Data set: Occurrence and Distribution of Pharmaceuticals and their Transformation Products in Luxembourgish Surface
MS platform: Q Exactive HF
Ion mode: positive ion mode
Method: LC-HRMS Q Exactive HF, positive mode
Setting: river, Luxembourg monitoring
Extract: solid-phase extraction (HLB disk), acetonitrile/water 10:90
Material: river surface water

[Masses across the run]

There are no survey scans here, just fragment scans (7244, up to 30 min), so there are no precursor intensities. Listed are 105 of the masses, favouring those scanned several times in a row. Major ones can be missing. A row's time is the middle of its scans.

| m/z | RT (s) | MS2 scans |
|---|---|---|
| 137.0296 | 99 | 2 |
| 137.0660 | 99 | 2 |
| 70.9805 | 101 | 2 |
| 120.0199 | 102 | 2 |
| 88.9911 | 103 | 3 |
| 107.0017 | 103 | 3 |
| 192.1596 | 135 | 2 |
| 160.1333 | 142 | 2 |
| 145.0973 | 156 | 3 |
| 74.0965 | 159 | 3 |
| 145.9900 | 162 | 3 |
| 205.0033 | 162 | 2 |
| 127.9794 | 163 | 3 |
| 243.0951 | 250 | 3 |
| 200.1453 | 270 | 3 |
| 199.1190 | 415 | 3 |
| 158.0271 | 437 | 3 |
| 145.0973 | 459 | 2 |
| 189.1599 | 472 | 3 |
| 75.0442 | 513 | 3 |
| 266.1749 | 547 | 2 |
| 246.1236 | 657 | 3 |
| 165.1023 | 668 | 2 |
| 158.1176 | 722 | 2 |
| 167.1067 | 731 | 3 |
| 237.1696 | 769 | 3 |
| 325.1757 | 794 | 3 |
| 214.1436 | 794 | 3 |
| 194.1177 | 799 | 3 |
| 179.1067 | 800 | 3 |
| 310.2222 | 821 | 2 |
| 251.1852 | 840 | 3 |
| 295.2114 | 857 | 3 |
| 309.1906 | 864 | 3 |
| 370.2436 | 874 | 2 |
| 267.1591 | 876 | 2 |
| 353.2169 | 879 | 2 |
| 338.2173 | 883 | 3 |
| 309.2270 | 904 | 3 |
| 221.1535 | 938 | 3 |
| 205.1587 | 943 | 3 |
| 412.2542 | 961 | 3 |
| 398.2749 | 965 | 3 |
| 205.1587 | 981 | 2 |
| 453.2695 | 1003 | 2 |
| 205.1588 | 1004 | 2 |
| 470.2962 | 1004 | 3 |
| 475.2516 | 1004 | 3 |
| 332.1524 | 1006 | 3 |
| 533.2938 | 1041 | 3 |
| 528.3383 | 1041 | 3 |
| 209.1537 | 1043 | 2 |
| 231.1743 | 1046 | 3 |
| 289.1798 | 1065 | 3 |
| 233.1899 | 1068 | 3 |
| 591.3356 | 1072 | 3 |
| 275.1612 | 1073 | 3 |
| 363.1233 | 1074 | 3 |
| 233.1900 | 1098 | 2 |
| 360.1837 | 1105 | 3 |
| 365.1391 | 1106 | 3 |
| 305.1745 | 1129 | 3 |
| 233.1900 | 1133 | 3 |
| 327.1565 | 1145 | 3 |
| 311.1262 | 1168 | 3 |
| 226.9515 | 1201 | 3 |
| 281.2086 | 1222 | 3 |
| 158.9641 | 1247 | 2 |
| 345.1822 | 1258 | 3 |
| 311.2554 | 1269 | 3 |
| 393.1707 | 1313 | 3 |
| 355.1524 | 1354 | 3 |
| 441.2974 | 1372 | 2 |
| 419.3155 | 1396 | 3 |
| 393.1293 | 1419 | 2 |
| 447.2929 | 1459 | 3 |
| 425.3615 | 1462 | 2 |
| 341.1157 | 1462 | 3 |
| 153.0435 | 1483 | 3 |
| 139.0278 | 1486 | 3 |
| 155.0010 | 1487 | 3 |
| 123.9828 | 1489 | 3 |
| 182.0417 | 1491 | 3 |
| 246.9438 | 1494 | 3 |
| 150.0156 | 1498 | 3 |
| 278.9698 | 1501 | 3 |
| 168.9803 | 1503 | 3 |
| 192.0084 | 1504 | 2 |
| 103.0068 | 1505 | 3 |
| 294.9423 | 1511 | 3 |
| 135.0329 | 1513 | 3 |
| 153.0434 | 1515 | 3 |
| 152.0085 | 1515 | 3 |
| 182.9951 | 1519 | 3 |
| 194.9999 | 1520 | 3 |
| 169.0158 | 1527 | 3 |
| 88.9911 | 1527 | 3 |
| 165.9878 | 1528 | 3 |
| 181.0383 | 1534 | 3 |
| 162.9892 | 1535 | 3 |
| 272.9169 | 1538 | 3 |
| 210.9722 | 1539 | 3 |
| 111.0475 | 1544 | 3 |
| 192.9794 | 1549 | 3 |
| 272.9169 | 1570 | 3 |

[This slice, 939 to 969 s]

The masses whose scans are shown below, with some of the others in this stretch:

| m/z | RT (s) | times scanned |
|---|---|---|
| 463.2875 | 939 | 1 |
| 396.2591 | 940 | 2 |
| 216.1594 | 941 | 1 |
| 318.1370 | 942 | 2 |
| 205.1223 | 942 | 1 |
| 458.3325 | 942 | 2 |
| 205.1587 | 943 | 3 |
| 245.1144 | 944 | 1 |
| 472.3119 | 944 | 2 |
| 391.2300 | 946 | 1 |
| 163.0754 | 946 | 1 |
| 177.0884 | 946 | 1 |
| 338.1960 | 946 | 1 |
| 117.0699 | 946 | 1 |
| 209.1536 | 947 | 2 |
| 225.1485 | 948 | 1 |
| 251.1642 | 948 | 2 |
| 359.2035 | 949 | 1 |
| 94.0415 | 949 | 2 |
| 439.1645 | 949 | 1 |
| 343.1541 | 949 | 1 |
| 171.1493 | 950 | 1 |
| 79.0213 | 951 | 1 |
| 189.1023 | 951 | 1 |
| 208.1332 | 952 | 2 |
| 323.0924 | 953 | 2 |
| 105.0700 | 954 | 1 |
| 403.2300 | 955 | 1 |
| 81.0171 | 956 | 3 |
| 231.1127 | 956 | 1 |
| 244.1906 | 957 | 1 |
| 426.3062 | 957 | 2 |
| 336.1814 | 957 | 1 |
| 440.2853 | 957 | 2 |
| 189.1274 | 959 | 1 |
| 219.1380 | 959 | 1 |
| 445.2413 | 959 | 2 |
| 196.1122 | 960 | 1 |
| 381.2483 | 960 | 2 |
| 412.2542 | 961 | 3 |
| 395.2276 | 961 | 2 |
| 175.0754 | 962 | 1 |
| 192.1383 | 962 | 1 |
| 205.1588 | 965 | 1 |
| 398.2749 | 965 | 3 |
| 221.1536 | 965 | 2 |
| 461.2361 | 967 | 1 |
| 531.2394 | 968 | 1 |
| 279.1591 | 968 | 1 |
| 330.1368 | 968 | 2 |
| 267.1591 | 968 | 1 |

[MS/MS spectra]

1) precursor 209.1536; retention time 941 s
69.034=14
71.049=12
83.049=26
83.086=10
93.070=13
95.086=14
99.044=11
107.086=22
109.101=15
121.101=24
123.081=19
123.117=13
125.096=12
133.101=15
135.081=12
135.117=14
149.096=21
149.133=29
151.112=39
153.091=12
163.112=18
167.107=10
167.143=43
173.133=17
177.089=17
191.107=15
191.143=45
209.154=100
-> Tentatively CC(=O)C=CC12OC1(C)CCCC2(C)C (C13H20O2, [M+H]+).
Structure candidates for C13H20O2 [M+H]+, most likely first: 0.67 CC(=O)C=CC12OC1(C)CCCC2(C)C | 0.06 3,3,5-trimethyl-4-[(E)-3-oxobut-1-enyl]cyclohexan-1-one, CC(=O)C=CC1C(C)CC(=O)CC1(C)C | 0.27 none of these
Peaks: 209.154 C13H21O2+ (precursor) | 191.143 C13H19O+ loss of H2O | 173.133 C13H17+ loss of 2 H2O | 167.143 C11H19O+ loss of C2H2O | 167.107 C10H15O2+ loss of C3H6 | 163.112 C11H15O+ loss of C2H6O | 153.091 C9H13O2+ loss of C4H8 | 151.112 C10H15O+ loss of C3H6O | 149.133 C11H17+ loss of C2H4O2 | 149.096 C10H13O+ loss of C3H8O | 135.117 C10H15+ loss of C3H6O2 | 135.081 C9H11O+ loss of C4H10O | 133.101 C10H13+ loss of C3H8O2 | 125.096 C8H13O+ loss of C5H8O | 123.117 C9H15+ loss of C4H6O2 | 123.081 C8H11O+ loss of C5H10O | 121.101 C9H13+ loss of C4H8O2 | 109.101 C8H13+ loss of C5H8O2 | 107.086 C8H11+ loss of C5H10O2 | 99.044 C5H7O2+ loss of C8H14 | 95.086 C7H11+ loss of C6H10O2 | 93.070 C7H9+ loss of C6H12O2 | 83.086 C6H11+ loss of C7H10O2 | 83.049 C5H7O+ loss of C8H14O | 71.049 C4H7O+ loss of C9H14O | 69.034 C4H5O+ loss of C9H16O

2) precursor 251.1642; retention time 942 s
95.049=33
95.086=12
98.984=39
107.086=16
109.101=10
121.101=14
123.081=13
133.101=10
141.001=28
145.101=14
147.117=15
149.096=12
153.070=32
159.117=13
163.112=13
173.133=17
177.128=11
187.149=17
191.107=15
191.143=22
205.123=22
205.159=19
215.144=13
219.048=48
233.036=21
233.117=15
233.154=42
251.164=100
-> Ion C15H23O3+, likely [M+H]+ of C15H22O3; structure open.
Peaks: 251.164 C15H23O3+ (precursor) | 233.154 C15H21O2+ loss of H2O | 215.144 C15H19O+ loss of 2 H2O | 205.159 C14H21O+ loss of CH2O2 | 205.123 C13H17O2+ loss of C2H6O | 191.143 C13H19O+ loss of C2H4O2 | 191.107 C12H15O2+ loss of C3H8O | 187.149 C14H19+ loss of CH2O2 + H2O | 177.128 C12H17O+ loss of C3H6O2 | 173.133 C13H17+ loss of C2H6O3 | 163.112 C11H15O+ loss of C4H8O2 | 159.117 C12H15+ loss of C3H8O3 | 153.070 C12H9+ | 149.096 C10H13O+ loss of C5H10O2 | 147.117 C11H15+ loss of C4H8O3 | 145.101 C11H13+ loss of C4H10O3 | 133.101 C10H13+ loss of C5H10O3 | 123.081 C8H11O+ loss of C7H12O2 | 121.101 C9H13+ loss of C6H10O3 | 109.101 C8H13+ loss of C7H10O3 | 107.086 C8H11+ loss of C7H12O3 | 95.086 C7H11+ loss of C8H12O3 | 95.049 C6H7O+ loss of C9H16O2

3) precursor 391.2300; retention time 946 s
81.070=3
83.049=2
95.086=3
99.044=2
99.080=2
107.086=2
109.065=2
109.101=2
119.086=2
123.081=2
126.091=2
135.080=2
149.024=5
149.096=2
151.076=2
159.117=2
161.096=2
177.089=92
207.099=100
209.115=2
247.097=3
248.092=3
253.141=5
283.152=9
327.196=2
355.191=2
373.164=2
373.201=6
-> Likely Hexa(methoxymethyl)melamine, COCN(COC)c1nc(N(COC)COC)nc(N(COC)COC)n1 (C15H30N6O6, [M+H]+). Class: Organonitrogen compounds.
Structure candidates for C15H30N6O6 [M+H]+, most likely first: 0.90 Hexa(methoxymethyl)melamine, COCN(COC)c1nc(N(COC)COC)nc(N(COC)COC)n1 | 0.10 none of these
Peaks: 207.099 C8H11N6O+ | 177.089 C7H9N6+ | 149.024 C8H5O3+

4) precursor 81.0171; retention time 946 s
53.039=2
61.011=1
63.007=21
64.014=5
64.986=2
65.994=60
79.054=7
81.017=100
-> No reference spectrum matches. No confident formula. Precursor loses H2O to 63.007.

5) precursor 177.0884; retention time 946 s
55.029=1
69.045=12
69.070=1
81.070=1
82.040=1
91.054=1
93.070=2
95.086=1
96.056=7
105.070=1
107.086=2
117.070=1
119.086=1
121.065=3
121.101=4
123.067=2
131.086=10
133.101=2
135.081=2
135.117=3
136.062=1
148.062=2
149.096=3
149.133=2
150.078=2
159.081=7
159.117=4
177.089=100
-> Best ion formula, uncertain: C7H9N6+. This spectrum alone may not be enough to confirm it.

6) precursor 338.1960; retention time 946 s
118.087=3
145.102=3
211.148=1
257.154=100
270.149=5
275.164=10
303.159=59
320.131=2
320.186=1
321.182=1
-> Ion C18H28NO5+, likely [M+NH4]+ of C18H24O5; structure open.
Structure candidates for C18H24O5 [M+NH4]+, most likely first: 0.16 Zearalanone, CC1CCCC(=O)CCCCCc2cc(O)cc(O)c2C(=O)O1 | 0.84 none of these
Peaks: 303.159 C18H23O4+ loss of H2O + NH3 | 275.164 C17H23O3+ loss of CH5NO2 | 270.149 C17H20NO2+ | 257.154 C17H21O2+

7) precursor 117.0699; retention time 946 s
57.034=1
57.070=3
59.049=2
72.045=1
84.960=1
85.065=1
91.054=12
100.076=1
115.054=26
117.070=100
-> Composition C9H9+; not identified further.

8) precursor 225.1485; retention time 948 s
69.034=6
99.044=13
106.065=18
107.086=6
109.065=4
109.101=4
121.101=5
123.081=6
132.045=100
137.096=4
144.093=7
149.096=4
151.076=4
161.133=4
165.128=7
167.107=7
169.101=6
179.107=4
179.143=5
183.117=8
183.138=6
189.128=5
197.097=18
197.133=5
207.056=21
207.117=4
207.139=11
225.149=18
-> Composition C13H21O3+; not identified further. This scan alone may not settle the call.

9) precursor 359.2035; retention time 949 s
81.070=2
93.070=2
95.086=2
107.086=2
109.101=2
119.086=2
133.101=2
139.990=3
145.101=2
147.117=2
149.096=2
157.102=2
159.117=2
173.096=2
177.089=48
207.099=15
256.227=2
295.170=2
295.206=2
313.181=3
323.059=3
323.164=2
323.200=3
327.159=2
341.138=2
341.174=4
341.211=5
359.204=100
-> Composition C14H27N6O5+; not identified further. Class: Organonitrogen compounds. This scan alone may not settle the call.
Peaks: 359.204 C14H27N6O5+ (precursor) | 177.089 C7H9N6+ | 133.101 C10H13+ | 109.101 C8H13+ | 107.086 C8H11+ | 95.086 C7H11+

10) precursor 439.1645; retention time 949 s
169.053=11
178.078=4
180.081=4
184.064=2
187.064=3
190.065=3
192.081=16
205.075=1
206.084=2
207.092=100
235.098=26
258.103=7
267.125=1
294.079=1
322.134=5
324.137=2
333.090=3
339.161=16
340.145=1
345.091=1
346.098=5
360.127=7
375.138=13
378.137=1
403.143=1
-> Ion C22H24ClN6O2+, likely [M+H]+ of C22H23ClN6O2; structure open. Class: Azoles.
Structure candidates for C22H23ClN6O2 [M+H]+, most likely first: 0.16 CCCC(O)c1nc(Cl)c(CO)n1Cc1ccc(-c2ccccc2-c2nn[nH]n2)cc1 | 0.14 CC(O)CCc1nc(Cl)c(CO)n1Cc1ccc(-c2ccccc2-c2nn[nH]n2)cc1 | 0.70 none of these
Peaks: 339.161 C22H19N4+ | 258.103 C17H12N3+ loss of C5H12ClN3O2 | 235.098 C14H11N4+ | 207.092 C14H11N2+ | 192.081 C14H10N+ | 180.081 C13H10N+ | 169.053 C8H10ClN2+

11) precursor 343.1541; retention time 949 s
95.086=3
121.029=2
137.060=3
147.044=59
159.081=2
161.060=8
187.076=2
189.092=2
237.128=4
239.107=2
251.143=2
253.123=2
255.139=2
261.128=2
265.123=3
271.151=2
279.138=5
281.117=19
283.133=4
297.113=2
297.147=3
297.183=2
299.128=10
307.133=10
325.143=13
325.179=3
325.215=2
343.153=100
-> Composition C20H23O5+; not identified further.
Peaks: 343.153 C20H23O5+ (precursor) | 325.143 C20H21O4+ loss of H2O | 307.133 C20H19O3+ loss of 2 H2O | 299.128 C18H19O4+ loss of C2H4O | 283.133 C18H19O3+ loss of C2H4O2 | 281.117 C18H17O3+ loss of C2H6O2 | 279.138 C19H19O2+ loss of CH2O2 + H2O | 265.123 C18H17O2+ loss of C2H6O3 | 253.123 C17H17O2+ loss of C3H6O3 | 237.128 C17H17O+ loss of C3H6O4 | 161.060 C10H9O2+ loss of C10H14O3 | 147.044 C9H7O2+ loss of C11H16O3 | 137.060 C8H9O2+ | 121.029 C7H5O2+ | 95.086 C7H11+

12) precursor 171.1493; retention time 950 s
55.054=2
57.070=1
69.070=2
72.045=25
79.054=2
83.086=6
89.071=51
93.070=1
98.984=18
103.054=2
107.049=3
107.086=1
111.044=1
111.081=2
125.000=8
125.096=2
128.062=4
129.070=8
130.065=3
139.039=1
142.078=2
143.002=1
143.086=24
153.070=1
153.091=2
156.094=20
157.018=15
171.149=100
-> Ion C9H19N2O+, likely [M+H]+ of C9H18N2O; structure open.

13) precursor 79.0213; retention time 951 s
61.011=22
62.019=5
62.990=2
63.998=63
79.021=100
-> Best structure, with high confidence: Dimethyl sulfoxide, C[S+](C)[O-] (C2H6OS, [M+H]+).
Structure candidates for C2H6OS [M+H]+, most likely first: 0.90 Dimethyl sulfoxide, C[S+](C)[O-] | 0.10 none of these
Peaks: 79.021 C2H7OS+ (precursor) | 61.011 C2H5S+ loss of H2O

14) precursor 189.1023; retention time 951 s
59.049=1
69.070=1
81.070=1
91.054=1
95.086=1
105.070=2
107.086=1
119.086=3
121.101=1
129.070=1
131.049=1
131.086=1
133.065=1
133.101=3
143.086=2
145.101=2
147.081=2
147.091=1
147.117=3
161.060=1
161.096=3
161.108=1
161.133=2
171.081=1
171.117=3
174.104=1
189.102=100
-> Best ion formula, uncertain: C11H13N2O+.
Structure candidates for C11H12N2O [M+H]+, most likely first: 0.21 Antipyrine, Cc1cc(=O)n(-c2ccccc2)n1C | 0.79 none of these
Peaks: 189.102 C11H13N2O+ (precursor) | 161.108 C10H13N2+ loss of CO | 147.091 C9H11N2+ loss of C2H2O | 147.081 C10H11O+ loss of CH2N2 | 133.101 C10H13+ loss of CN2O | 133.065 C9H9O+ loss of C2H4N2 | 131.086 C10H11+ loss of CH2N2O | 131.049 C9H7O+ loss of C2H6N2 | 129.070 C10H9+ loss of CH4N2O | 121.101 C9H13+ loss of C2N2O | 119.086 C9H11+ loss of C2H2N2O | 107.086 C8H11+ loss of C3H2N2O | 105.070 C8H9+ loss of C3H4N2O | 95.086 C7H11+ loss of C4H2N2O | 91.054 C7H7+ loss of C4H6N2O | 81.070 C6H9+ loss of C5H4N2O | 69.070 C5H9+ loss of C6H4N2O | 59.049 C3H7O+ loss of C8H6N2

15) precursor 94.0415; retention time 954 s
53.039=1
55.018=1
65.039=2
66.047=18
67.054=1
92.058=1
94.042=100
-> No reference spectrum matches. No confident formula. Precursor loses CO to 66.047. Small ions: 65.039 C5H5+, 53.039 C4H5+.

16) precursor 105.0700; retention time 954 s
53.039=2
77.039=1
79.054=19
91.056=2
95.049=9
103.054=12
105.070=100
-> Composition C8H9+; not identified further.

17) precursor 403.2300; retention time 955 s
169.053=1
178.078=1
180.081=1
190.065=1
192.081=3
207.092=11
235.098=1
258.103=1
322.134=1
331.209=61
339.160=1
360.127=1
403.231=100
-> Ion C18H36NaO8+, likely [M+Na]+ of C18H36O8; structure open. This scan alone may not settle the call.
Structure candidates for C18H36O8 [M+Na]+, most likely first: 0.24 CCC(C)COCCOCCOCCOCCOCCOCCC(=O)O | 0.19 CCCCCOCCOCCOCCOCCOCCOCCC(=O)O | 0.05 CC(O)COC(C)COC(C)COC(C)COC(C)COCCC(=O)O | 0.52 none of these
Peaks: 403.231 C18H36NaO8+ (precursor) | 331.209 C15H32NaO6+ loss of C3H4O2

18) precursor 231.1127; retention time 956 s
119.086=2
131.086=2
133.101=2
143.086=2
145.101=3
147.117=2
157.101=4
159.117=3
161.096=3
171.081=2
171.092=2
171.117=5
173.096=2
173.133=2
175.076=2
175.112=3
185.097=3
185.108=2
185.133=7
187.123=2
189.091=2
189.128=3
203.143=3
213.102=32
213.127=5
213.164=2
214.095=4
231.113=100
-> Ion C13H15N2O2+, likely [M+H]+ of C13H14N2O2; structure open.
Peaks: 231.113 C13H15N2O2+ (precursor) | 213.102 C13H13N2O+ loss of H2O | 189.091 C12H13O2+ loss of CH2N2 | 187.123 C12H15N2+ loss of CO2 | 185.108 C12H13N2+ loss of CH2O2 | 175.112 C12H15O+ loss of CN2O | 175.076 C11H11O2+ loss of C2H4N2 | 173.096 C12H13O+ loss of CH2N2O | 171.092 C11H11N2+ loss of C2H4O2 | 171.081 C12H11O+ loss of CH4N2O | 161.096 C11H13O+ loss of C2H2N2O | 159.117 C12H15+ loss of CN2O2 | 157.101 C12H13+ loss of CH2N2O2 | 147.117 C11H15+ loss of C2N2O2 | 145.101 C11H13+ loss of C2H2N2O2 | 143.086 C11H11+ loss of C2H4N2O2 | 133.101 C10H13+ loss of C3H2N2O2 | 131.086 C10H11+ loss of C3H4N2O2 | 119.086 C9H11+ loss of C4H4N2O2

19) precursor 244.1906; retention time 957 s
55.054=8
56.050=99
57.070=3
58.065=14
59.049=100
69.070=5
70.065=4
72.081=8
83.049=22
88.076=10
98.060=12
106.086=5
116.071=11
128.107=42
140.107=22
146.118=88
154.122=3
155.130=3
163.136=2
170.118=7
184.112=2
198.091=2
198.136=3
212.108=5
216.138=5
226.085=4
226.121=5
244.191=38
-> Likely CC(C)(O)CON1C(C)(C)CC(=O)CC1(C)C (C13H25NO3, [M+H]+).
Structure candidates for C13H25NO3 [M+H]+, most likely first: 0.75 CC(C)(O)CON1C(C)(C)CC(=O)CC1(C)C | 0.25 none of these
Peaks: 244.191 C13H26NO3+ (precursor) | 170.118 C9H16NO2+ (*ON1C(C)(C)CC(=O)CC1(C)C) | 146.118 C7H16NO2+ loss of C6H10O | 140.107 C8H14NO+ loss of C5H12O2 | 128.107 C7H14NO+ loss of C6H12O2 | 116.071 C5H10NO2+ loss of C8H16O | 106.086 C4H12NO2+ loss of C9H14O | 98.060 C5H8NO+ loss of C8H18O2 | 88.076 C4H10NO+ loss of C9H16O2 | 83.049 C5H7O+ loss of C8H19NO2 | 72.081 C4H10N+ loss of C9H16O3 | 69.070 C5H9+ loss of C8H17NO3 | 59.049 C3H7O+ loss of C10H19NO2 | 58.065 C3H8N+ loss of C10H18O3 | 56.050 C3H6N+ loss of C10H20O3 | 55.054 C4H7+ loss of C9H19NO3

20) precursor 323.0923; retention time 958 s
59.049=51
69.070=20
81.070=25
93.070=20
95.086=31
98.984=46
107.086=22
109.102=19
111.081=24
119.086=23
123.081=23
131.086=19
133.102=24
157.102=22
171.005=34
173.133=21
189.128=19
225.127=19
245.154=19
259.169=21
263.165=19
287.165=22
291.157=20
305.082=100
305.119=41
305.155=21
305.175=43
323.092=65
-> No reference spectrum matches. No confident formula. Precursor loses H2O to 305.082. Small ions: 123.081 C8H11O+, 119.086 C9H11+, 111.081 C7H11O+, 109.102 C8H13+, 107.086 C8H11+, 95.086 C7H11+, 93.070 C7H9+, 81.070 C6H9+, 69.070 C5H9+, 59.049 C3H7O+.

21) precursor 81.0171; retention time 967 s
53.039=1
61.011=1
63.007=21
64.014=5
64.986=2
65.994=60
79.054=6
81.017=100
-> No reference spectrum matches. No confident formula. Precursor loses H2O to 63.007.

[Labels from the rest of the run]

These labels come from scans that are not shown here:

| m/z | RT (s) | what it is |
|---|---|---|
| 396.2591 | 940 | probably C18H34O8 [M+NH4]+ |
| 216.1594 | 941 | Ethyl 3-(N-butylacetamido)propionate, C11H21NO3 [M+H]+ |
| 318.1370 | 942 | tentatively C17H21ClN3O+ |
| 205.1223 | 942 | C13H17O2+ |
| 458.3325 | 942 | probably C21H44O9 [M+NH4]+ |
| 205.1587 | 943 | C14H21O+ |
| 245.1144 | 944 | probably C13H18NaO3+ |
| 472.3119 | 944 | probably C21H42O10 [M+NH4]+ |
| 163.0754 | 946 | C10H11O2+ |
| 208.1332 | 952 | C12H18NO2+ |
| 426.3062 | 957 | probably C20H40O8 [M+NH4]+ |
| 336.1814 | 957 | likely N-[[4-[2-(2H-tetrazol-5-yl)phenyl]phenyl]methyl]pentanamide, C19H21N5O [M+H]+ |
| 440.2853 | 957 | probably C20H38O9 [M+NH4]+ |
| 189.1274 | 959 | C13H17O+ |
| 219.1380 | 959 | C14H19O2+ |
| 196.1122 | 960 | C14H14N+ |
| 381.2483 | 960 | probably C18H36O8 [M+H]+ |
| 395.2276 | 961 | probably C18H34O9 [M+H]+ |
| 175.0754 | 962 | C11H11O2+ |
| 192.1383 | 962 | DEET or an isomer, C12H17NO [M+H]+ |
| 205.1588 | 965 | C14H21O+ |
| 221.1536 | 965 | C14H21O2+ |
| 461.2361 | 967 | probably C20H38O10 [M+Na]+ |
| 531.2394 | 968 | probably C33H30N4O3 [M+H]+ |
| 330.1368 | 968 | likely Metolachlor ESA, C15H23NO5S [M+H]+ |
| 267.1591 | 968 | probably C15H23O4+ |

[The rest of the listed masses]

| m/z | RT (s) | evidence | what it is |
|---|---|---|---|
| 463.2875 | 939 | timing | probably [M+Na]+ of the molecule that gives 458.3325 (C21H44O9) |
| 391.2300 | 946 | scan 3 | likely Hexa(methoxymethyl)melamine, C15H30N6O6 [M+H]+, usually a lab contaminant |
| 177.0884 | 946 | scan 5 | tentatively C7H9N6+ |
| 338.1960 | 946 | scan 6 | probably C18H24O5 [M+NH4]+ |
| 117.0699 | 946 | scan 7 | probably C9H9+ |
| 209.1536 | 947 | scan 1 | tentatively CC(=O)C=CC12OC1(C)CCCC2(C)C, C13H20O2 [M+H]+ |
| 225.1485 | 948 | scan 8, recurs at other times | probably C13H21O3+ (perhaps background, or a peak's tail) |
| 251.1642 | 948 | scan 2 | probably C15H22O3 [M+H]+ |
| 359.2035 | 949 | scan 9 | probably C14H27N6O5+ |
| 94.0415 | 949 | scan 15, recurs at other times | unknown (perhaps background, or a peak's tail) |
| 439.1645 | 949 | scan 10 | probably C22H23ClN6O2 [M+H]+ |
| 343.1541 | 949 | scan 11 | C20H23O5+ |
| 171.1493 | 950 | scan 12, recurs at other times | probably C9H18N2O [M+H]+ (perhaps background, or a peak's tail) |
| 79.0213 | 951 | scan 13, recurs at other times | Dimethyl sulfoxide, C2H6OS [M+H]+, usually a lab contaminant (perhaps background, or a peak's tail) |
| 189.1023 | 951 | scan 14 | tentatively C11H13N2O+ |
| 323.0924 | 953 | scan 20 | unknown |
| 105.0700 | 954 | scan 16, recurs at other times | probably C8H9+ (perhaps background, or a peak's tail) |
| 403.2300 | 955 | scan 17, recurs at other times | probably C18H36O8 [M+Na]+ (perhaps background, or a peak's tail) |
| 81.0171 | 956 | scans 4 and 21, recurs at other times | unknown (perhaps background, or a peak's tail) |
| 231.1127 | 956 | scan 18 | probably C13H14N2O2 [M+H]+ |
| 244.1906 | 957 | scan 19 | likely CC(C)(O)CON1C(C)(C)CC(=O)CC1(C)C, C13H25NO3 [M+H]+, usually a lab contaminant |
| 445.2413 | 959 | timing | probably [M+Na]+ of the molecule that gives 440.2853 (C20H38O9) |
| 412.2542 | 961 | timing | probably [M+NH4]+ of the molecule that gives 395.2276 (C18H34O9) |
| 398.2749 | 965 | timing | probably [M+NH4]+ of the molecule that gives 381.2483 (C18H36O8) |
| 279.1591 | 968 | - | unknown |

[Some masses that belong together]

- At 942 s, 2 masses probably come from one molecule, C21H44O9: 458.3325 [M+NH4]+ and 463.2875 [M+Na]+.
- At 957 s, 2 masses probably come from one molecule, C20H38O9: 440.2853 [M+NH4]+ and 445.2413 [M+Na]+.
- At 960 s, 2 masses probably come from one molecule, C18H36O8: 381.2483 [M+H]+ and 398.2749 [M+NH4]+.
- At 961 s, 2 masses probably come from one molecule, C18H34O9: 395.2276 [M+H]+ and 412.2542 [M+NH4]+.